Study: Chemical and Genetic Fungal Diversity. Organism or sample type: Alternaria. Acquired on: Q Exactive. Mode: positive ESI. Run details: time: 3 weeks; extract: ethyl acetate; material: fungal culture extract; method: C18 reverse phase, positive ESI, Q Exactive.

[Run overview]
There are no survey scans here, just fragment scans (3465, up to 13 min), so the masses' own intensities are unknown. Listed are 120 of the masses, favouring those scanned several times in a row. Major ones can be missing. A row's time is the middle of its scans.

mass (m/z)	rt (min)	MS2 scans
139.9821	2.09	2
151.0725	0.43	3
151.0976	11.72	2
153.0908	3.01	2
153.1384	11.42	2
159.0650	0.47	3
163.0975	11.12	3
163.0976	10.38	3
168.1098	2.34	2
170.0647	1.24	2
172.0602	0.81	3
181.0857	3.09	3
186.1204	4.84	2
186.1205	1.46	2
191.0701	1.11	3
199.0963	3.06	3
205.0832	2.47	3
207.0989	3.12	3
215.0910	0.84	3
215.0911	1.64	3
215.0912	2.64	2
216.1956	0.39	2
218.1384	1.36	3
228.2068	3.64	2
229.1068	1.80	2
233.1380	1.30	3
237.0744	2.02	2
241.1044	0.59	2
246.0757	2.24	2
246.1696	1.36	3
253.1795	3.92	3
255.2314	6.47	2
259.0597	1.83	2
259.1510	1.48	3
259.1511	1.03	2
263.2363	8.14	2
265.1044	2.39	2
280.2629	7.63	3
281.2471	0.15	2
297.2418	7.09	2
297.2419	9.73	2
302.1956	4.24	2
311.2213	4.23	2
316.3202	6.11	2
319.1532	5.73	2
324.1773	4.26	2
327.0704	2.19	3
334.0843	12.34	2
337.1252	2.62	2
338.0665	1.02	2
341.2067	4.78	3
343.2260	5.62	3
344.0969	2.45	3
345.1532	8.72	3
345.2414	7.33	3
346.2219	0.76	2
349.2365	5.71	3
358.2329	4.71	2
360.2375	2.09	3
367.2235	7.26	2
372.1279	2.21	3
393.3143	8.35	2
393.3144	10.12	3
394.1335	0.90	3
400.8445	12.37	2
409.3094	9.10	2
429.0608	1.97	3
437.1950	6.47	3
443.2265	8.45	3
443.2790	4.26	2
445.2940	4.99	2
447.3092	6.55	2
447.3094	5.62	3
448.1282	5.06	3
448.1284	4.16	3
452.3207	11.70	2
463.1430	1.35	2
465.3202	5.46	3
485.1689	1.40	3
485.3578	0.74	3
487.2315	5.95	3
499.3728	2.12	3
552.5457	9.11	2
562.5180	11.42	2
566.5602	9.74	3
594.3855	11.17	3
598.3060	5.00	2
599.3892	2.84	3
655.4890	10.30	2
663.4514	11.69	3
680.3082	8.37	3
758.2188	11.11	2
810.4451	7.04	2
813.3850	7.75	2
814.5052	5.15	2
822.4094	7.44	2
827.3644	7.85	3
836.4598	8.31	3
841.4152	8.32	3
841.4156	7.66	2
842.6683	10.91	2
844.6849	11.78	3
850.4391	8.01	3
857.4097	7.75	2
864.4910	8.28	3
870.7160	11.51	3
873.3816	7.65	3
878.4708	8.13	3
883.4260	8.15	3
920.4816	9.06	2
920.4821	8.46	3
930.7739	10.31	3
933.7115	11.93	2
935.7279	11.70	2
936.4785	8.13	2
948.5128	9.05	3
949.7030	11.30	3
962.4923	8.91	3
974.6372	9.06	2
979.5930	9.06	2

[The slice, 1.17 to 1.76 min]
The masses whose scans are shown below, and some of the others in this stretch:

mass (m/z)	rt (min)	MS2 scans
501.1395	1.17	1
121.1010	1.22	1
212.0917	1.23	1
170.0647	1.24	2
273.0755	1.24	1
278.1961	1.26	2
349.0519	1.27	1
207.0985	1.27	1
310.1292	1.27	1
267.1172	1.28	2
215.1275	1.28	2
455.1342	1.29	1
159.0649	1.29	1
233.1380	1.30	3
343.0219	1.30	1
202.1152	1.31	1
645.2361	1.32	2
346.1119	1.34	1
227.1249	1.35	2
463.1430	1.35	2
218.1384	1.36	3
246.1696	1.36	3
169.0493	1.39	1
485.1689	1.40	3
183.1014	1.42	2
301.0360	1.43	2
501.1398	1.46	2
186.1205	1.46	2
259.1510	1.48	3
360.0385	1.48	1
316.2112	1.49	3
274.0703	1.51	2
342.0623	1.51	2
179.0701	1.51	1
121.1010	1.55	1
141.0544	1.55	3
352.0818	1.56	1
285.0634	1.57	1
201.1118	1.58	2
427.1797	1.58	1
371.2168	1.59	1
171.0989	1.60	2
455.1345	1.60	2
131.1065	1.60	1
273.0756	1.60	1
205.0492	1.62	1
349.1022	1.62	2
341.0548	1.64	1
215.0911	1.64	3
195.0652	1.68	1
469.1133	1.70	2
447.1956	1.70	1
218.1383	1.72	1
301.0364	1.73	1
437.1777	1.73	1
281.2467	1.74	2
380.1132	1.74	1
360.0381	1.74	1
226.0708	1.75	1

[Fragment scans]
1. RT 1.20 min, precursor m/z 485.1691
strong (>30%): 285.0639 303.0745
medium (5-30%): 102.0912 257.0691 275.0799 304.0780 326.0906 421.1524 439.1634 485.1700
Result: Ranked ion formulas (unconfirmed): C20H29N4O8S+ 0.28. Losses from the precursor: CH2O2 to 439.1634. Fragments with one fitting formula: 102.0912 C5H12NO+.

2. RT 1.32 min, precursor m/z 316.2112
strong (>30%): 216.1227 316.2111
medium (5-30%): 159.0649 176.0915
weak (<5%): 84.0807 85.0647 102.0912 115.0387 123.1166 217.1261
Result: Tentatively COC(=O)CCC(=O)OCCN1C(C)(C)CC(O)CC1(C)C (C16H29NO5, [M+H]+).
Annotated peaks: 85.0647 C5H9O+; 102.0912 C5H12NO+; 115.0387 C5H7O3+; 123.1166 C9H15+; 159.0649 C7H11O4+; 176.0915 C7H14NO4+; 216.1227 C10H18NO4+; 316.2111 precursor
Chance of each structure for C16H29NO5 [M+H]+: COC(=O)CCC(=O)OCCN1C(C)(C)CC(O)CC1(C)C, p=0.66; C=C(CC(=O)OC)OOCCN1C(C)(C)CC(O)CC1(C)C, p=0.06; COC(=O)CCC(=O)OCCN1C(C)(C)CCC(O)C1(C)C, p=0.03; something else, p=0.25

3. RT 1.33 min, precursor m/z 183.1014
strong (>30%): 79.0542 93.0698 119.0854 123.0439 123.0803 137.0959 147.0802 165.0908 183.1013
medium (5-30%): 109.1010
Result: The ion is C10H15O3+.
Annotated peaks: 79.0542 C6H7+; 93.0698 C7H9+ loss of C3H6O3; 109.1010 C8H13+ loss of C2H2O3; 119.0854 C9H11+ loss of CH2O2 + H2O; 123.0439 C7H7O2+ loss of C3H8O; 123.0803 C8H11O+ loss of C2H4O2; 137.0959 C9H13O+ loss of CH2O2; 147.0802 C10H11O+ loss of 2 H2O; 165.0908 C10H13O2+ loss of H2O; 183.1013 precursor

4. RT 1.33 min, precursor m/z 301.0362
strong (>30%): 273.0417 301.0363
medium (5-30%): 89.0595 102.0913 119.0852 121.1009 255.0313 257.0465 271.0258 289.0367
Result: Losses from the precursor: CO to 273.0417, CH2O to 271.0258, CO2 to 257.0465, CH2O2 to 255.0313. Fragments with one fitting formula: 119.0852 C9H11+, 89.0595 C4H9O2+.

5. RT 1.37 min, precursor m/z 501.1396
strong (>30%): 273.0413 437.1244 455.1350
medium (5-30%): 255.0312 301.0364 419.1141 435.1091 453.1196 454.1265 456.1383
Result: Losses from the precursor: CH2O2 to 455.1350, CH2O2 + H2O to 437.1244.

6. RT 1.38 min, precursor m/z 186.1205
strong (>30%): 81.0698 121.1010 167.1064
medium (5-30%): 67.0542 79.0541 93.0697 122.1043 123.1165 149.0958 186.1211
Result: Likely formula C10H16O3 ([M+H]+, ion C10H17O3+). The selected precursor is its M+1 isotope peak.

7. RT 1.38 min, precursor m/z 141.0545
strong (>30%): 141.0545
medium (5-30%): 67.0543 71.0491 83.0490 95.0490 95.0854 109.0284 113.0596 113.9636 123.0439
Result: Losses from the precursor: H2O to 123.0439, CO to 113.0596, CH2O2 to 95.0490, C2H2O3 to 67.0543. Fragments with one fitting formula: 123.0439 C7H7O2+, 113.0596 C6H9O2+, 109.0284 C6H5O2+, 95.0490 C6H7O+, 83.0490 C5H7O+, 71.0491 C4H7O+, 67.0543 C5H7+.

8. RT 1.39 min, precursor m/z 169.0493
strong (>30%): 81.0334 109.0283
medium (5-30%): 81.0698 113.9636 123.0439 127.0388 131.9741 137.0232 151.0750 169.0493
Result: The ion is C8H9O4+.
Annotated peaks: 81.0334 C5H5O+ loss of C3H4O3; 81.0698 C6H9+ loss of C2O4; 109.0283 C6H5O2+ loss of C2H4O2; 123.0439 C7H7O2+ loss of CH2O2; 127.0388 C6H7O3+ loss of C2H2O; 137.0232 C7H5O3+ loss of CH4O; 169.0493 precursor

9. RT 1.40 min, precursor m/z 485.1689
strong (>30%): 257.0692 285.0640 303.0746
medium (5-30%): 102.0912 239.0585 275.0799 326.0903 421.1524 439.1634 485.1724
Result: Ranked ion formulas (unconfirmed): C20H29N4O8S+ 0.28. Losses from the precursor: CH2O2 to 439.1634, CH2O2 + H2O to 421.1524. Fragments with one fitting formula: 102.0912 C5H12NO+.

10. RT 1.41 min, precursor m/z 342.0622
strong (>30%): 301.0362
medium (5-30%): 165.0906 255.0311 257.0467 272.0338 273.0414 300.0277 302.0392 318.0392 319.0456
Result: Probably not a sample metabolite as such: iron adduct ion, FeC13H20NO6+.

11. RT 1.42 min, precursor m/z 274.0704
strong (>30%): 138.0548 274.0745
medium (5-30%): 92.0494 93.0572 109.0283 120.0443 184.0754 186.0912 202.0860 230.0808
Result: Best ion formula, uncertain: C14H12NO5+.
Annotated peaks: 92.0494 C6H6N+; 93.0572 C6H7N+•; 109.0283 C6H5O2+; 120.0443 C7H6NO+; 138.0548 C7H8NO2+; 184.0754 C12H10NO+ loss of C2H2O4; 186.0912 C12H12NO+ loss of C2O4; 202.0860 C12H12NO2+ loss of C2O3; 230.0808 C13H12NO3+ loss of CO2

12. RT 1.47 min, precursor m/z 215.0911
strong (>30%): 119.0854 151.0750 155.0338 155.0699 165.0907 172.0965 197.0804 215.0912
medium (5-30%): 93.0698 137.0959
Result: Likely formula C10H14O5 ([M+H]+, ion C10H15O5+).
Annotated peaks: 93.0698 C7H9+; 119.0854 C9H11+ loss of CH4O5; 137.0959 C9H13O+ loss of CH2O4; 151.0750 C9H11O2+ loss of CH2O2 + H2O; 155.0338 C7H7O4+ loss of C3H8O; 155.0699 C8H11O3+ loss of C2H4O2; 197.0804 C10H13O4+ loss of H2O; 215.0912 precursor

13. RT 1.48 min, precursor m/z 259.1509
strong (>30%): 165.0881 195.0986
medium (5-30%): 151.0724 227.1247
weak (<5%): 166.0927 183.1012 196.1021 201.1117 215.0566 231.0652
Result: Likely formula C9H18N6O3 ([M+H]+, ion C9H19N6O3+).
Annotated peaks: 165.0881 C6H9N6+; 195.0986 C7H11N6O+; 227.1247 C8H15N6O2+ loss of CH4O
Chance of each structure for C9H18N6O3 [M+H]+: COCNc1nc(NCOC)nc(NCOC)n1, p=0.45; COCNc1nc(N)nc(N(COC)COC)n1, p=0.24; something else, p=0.31

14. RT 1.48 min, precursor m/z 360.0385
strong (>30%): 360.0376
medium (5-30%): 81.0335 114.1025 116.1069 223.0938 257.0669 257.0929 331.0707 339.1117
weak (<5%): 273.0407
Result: Fragments with one fitting formula: 116.1069 C6H14NO+, 114.1025 C5H12N3+, 81.0335 C5H5O+.

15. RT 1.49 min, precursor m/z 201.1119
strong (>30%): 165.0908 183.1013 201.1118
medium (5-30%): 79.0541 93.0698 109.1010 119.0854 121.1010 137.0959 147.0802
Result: The ion is C10H17O4+.
Annotated peaks: 79.0541 C6H7+; 93.0698 C7H9+; 109.1010 C8H13+ loss of C2H4O4; 119.0854 C9H11+; 137.0959 C9H13O+ loss of CH2O2 + H2O; 147.0802 C10H11O+ loss of 3 H2O; 165.0908 C10H13O2+ loss of 2 H2O; 183.1013 C10H15O3+ loss of H2O; 201.1118 precursor

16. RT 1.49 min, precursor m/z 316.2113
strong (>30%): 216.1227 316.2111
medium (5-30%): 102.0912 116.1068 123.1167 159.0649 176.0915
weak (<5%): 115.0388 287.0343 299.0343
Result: Tentatively COC(=O)CCC(=O)OCCN1C(C)(C)CC(O)CC1(C)C (C16H29NO5, [M+H]+).
Annotated peaks: 102.0912 C5H12NO+; 115.0388 C5H7O3+; 116.1068 C6H14NO+; 123.1167 C9H15+; 159.0649 C7H11O4+; 176.0915 C7H14NO4+; 216.1227 C10H18NO4+; 316.2111 precursor
Chance of each structure for C16H29NO5 [M+H]+: COC(=O)CCC(=O)OCCN1C(C)(C)CC(O)CC1(C)C, p=0.64; C=C(CC(=O)OC)OOCCN1C(C)(C)CC(O)CC1(C)C, p=0.06; COC(=O)CCC(=O)OCCN1C(C)(C)CCC(O)C1(C)C, p=0.03; something else, p=0.27

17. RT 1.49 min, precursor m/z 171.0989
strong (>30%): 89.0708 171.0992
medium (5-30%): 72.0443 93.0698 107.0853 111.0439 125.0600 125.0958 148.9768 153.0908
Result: Fragments with one fitting formula: 125.0600 C7H9O2+, 111.0439 C6H7O2+.

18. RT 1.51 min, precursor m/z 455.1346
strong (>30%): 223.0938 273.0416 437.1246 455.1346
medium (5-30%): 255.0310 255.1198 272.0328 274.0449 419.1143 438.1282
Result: Losses from the precursor: H2O to 437.1246, 2 H2O to 419.1143.

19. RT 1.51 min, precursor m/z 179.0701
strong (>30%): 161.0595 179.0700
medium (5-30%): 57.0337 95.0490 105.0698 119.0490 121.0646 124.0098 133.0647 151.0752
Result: The ion is C10H11O3+.
Annotated peaks: 57.0337 C3H5O+; 95.0490 C6H7O+ loss of C4H4O2; 105.0698 C8H9+ loss of C2H2O3; 119.0490 C8H7O+ loss of C2H4O2; 121.0646 C8H9O+ loss of C2H2O2; 133.0647 C9H9O+ loss of CH2O2; 151.0752 C9H11O2+ loss of CO; 161.0595 C10H9O2+ loss of H2O; 179.0700 precursor

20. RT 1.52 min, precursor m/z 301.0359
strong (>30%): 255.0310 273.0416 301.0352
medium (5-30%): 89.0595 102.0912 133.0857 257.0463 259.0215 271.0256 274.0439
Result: Losses from the precursor: CO to 273.0416, CO2 to 257.0463, CH2O2 to 255.0310. Fragments with one fitting formula: 89.0595 C4H9O2+.

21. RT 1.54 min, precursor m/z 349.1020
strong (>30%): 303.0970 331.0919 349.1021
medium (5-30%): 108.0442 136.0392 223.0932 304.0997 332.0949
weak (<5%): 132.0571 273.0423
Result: The ion is C16H17N2O7+.
Annotated peaks: 108.0442 C6H6NO+; 136.0392 C7H6NO2+; 303.0970 C15H15N2O5+ loss of CH2O2; 331.0919 C16H15N2O6+ loss of H2O; 349.1021 precursor

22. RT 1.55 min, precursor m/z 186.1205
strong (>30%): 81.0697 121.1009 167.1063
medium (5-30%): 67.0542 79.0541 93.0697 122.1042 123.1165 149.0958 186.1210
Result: Likely formula C10H16O3 ([M+H]+, ion C10H17O3+). The selected precursor is its M+1 isotope peak.

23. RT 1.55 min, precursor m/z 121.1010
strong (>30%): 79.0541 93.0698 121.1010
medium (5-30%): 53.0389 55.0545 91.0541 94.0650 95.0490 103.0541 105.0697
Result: The ion is C9H13+.
Annotated peaks: 53.0389 C4H5+ loss of C5H8; 55.0545 C4H7+ loss of C5H6; 79.0541 C6H7+ loss of C3H6; 91.0541 C7H7+ loss of C2H6; 93.0698 C7H9+ loss of C2H4; 105.0697 C8H9+ loss of CH4

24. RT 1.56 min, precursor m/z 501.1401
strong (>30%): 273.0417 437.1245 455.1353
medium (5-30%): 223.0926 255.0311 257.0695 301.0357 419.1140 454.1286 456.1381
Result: Losses from the precursor: CH2O2 to 455.1353, CH2O2 + H2O to 437.1245.

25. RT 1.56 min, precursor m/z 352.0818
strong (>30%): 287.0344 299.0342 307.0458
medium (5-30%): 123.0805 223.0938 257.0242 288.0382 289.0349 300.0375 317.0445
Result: Tentatively CC(=O)Nc1ccc(C(O)C(CO)NC(=O)C(Cl)Cl)cc1 (C13H16Cl2N2O4, [M+NH4]+).
Annotated peaks: 123.0805 C8H11O+; 257.0242 C11H11Cl2N2O+; 287.0344 C12H13Cl2N2O2+; 299.0342 C13H13Cl2N2O2+ loss of 2 H2O + NH3; 317.0445 C13H15Cl2N2O3+ loss of H2O + NH3
Chance of each structure for C13H16Cl2N2O4 [M+NH4]+: CC(=O)Nc1ccc(C(O)C(CO)NC(=O)C(Cl)Cl)cc1, p=0.63; CC(=O)Nc1cccc(C(O)C(CO)NC(=O)C(Cl)Cl)c1 (in silico), p=0.03; something else, p=0.34

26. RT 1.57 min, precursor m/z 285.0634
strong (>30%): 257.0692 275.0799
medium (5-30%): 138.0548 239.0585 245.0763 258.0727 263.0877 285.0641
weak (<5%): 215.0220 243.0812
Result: Losses from the precursor: CO to 257.0692, CH2O2 to 239.0585. Fragments with one fitting formula: 138.0548 C7H8NO2+.

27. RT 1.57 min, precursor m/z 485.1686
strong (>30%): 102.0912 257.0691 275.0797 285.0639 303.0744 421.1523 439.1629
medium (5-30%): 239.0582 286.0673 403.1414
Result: Ranked ion formulas (unconfirmed): C20H29N4O8S+ 0.20. Losses from the precursor: CH2O2 to 439.1629, CH2O2 + H2O to 421.1523. Fragments with one fitting formula: 102.0912 C5H12NO+.

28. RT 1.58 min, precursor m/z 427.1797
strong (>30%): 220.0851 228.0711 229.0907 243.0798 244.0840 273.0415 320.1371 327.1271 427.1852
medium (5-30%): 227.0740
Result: Not annotated.

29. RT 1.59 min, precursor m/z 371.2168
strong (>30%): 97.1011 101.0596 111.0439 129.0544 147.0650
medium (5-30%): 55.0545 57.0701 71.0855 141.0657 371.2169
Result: Ranked ion formulas (unconfirmed): C18H31N2O6+ 0.78. Top candidate: [M+H]+ of C18H30N2O6. Assuming C18H31N2O6+: fragments: 147.0650 C6H11O4+, 141.0657 C6H9N2O2+, 129.0544 C6H9O3+, 111.0439 C6H7O2+, 101.0596 C5H9O2+, 97.1011 C7H13+, 71.0855 C5H11+, 57.0701 C4H9+, 55.0545 C4H7+.

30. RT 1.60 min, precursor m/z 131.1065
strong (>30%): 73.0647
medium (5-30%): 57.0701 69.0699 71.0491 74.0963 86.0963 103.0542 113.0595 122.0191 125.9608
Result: Fragments with one fitting formula: 86.0963 C5H12N+, 74.0963 C4H12N+, 73.0647 C4H9O+, 71.0491 C4H7O+, 69.0699 C5H9+, 57.0701 C4H9+.

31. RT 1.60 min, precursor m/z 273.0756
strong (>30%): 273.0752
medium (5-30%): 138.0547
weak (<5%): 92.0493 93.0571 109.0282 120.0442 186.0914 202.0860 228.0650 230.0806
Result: Best ion formula, uncertain: C15H13O5+. This scan alone may not settle the call.

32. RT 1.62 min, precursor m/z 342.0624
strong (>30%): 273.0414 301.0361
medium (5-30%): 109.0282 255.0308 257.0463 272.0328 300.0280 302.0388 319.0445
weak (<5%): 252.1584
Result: Probably not a sample metabolite as such: iron adduct ion, FeC13H20NO6+.

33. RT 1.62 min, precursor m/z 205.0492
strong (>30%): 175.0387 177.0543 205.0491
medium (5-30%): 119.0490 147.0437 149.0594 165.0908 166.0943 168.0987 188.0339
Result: The ion is C11H9O4+.

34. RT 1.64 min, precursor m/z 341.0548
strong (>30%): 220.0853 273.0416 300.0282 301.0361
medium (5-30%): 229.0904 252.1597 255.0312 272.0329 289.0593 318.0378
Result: Probably not a sample metabolite as such: iron adduct ion, FeC13H19NO6+.

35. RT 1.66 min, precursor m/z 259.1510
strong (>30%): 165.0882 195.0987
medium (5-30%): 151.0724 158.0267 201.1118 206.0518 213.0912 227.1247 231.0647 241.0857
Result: Likely formula C9H18N6O3 ([M+H]+, ion C9H19N6O3+). This scan alone may not settle the call.
Annotated peaks: 165.0882 C6H9N6+; 195.0987 C7H11N6O+; 227.1247 C8H15N6O2+ loss of CH4O
Chance of each structure for C9H18N6O3 [M+H]+: COCNc1nc(NCOC)nc(NCOC)n1, p=0.27; COCNc1nc(N)nc(N(COC)COC)n1, p=0.07; 4-N,5-N,6-N-tris(methoxymethyl)triazine-4,5,6-triamine, COCNc1nnnc(NCOC)c1NCOC, p=0.05; something else, p=0.61

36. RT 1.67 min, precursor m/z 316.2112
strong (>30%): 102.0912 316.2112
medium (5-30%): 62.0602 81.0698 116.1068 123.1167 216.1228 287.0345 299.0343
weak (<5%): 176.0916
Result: [M+H]+ of C16H29NO5; a weak lead is COC(=O)CCC(=O)OCCN1C(C)(C)CC(O)CC1(C)C or something close to it.
Annotated peaks: 62.0602 C2H8NO+; 81.0698 C6H9+; 102.0912 C5H12NO+; 116.1068 C6H14NO+; 123.1167 C9H15+; 176.0916 C7H14NO4+; 216.1228 C10H18NO4+; 316.2112 precursor
Chance of each structure for C16H29NO5 [M+H]+: COC(=O)CCC(=O)OCCN1C(C)(C)CC(O)CC1(C)C, p=0.16; C=C(CC(=O)OC)OOCCN1C(C)(C)CC(O)CC1(C)C, p=0.06; COC(=O)CCC(=O)OCCN1C(C)(C)CCC(O)C1(C)C, p=0.05; COC(=O)CCC(=O)OC1CC(C)(C)N(CCO)C(C)(C)C1 (in silico), p=0.03; something else, p=0.70

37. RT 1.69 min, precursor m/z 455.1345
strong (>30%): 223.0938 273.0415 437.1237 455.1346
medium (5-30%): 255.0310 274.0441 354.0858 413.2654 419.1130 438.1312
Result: Losses from the precursor: H2O to 437.1237, 2 H2O to 419.1130.

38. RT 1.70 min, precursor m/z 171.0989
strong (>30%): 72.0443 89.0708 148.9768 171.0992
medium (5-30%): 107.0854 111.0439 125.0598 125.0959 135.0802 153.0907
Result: Best ion formula, uncertain: C12H12N+. The selected precursor is its M+1 isotope peak.

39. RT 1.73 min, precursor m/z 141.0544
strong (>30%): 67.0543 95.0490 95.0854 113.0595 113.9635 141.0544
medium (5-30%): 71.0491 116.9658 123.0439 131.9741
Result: Losses from the precursor: H2O to 123.0439, CO to 113.0595, CH2O2 to 95.0490, C2H2O3 to 67.0543. Fragments with one fitting formula: 123.0439 C7H7O2+, 113.0595 C6H9O2+, 95.0490 C6H7O+, 71.0491 C4H7O+, 67.0543 C5H7+.

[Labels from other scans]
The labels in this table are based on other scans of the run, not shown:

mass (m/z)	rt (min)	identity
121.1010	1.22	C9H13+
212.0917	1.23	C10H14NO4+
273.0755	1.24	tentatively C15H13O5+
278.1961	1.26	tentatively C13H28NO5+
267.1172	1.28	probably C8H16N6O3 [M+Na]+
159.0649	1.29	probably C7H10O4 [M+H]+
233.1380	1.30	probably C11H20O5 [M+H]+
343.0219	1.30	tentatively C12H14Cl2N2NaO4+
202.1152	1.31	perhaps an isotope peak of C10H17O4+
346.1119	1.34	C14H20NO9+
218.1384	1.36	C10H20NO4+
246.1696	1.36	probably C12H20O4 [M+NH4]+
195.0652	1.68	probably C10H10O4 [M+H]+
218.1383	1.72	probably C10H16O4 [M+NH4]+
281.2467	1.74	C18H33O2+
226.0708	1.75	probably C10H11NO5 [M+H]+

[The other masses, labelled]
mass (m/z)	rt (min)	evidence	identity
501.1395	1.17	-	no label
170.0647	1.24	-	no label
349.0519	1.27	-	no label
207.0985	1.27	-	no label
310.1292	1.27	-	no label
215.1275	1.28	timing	probably [M+H-H2O]+ of the molecule that gives 233.1380 (C11H20O5)
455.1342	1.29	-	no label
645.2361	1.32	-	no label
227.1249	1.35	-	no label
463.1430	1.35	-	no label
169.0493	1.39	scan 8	C8H9O4+
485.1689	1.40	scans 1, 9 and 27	no label
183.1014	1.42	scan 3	C10H15O3+
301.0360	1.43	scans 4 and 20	no label
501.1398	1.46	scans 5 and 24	no label
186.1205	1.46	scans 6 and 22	perhaps an isotope peak of C10H17O3+
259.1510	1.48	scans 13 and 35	probably C9H18N6O3 [M+H]+
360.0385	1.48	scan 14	no label
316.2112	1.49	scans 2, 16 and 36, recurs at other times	tentatively COC(=O)CCC(=O)OCCN1C(C)(C)CC(O)CC1(C)C, C16H29NO5 [M+H]+, usually a lab contaminant (perhaps background, or a peak's tail)
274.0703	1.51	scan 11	tentatively C14H12NO5+
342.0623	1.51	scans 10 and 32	probably an iron adduct ion
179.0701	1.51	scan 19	C10H11O3+
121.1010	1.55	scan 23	C9H13+
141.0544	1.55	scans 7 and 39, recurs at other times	no label (perhaps background, or a peak's tail)
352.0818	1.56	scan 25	tentatively CC(=O)Nc1ccc(C(O)C(CO)NC(=O)C(Cl)Cl)cc1, C13H16Cl2N2O4 [M+NH4]+
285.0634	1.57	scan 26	no label
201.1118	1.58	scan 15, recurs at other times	C10H17O4+ (perhaps background, or a peak's tail)
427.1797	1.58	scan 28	no label
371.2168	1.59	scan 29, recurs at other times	no label (perhaps background, or a peak's tail)
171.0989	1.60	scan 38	perhaps an isotope peak of C12H12N+
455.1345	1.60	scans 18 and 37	no label
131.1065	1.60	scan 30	no label
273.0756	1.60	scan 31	tentatively C15H13O5+
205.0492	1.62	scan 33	probably C11H9O4+
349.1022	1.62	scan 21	C16H17N2O7+
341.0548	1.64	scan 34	probably an iron adduct ion
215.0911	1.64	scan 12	probably C10H14O5 [M+H]+
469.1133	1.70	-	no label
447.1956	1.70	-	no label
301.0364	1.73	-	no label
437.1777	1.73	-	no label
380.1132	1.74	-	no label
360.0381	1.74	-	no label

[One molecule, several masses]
- At 1.30 min, 2 masses probably come from one molecule, C11H20O5: 233.1380 [M+H]+ and 215.1275 [M+H-H2O]+.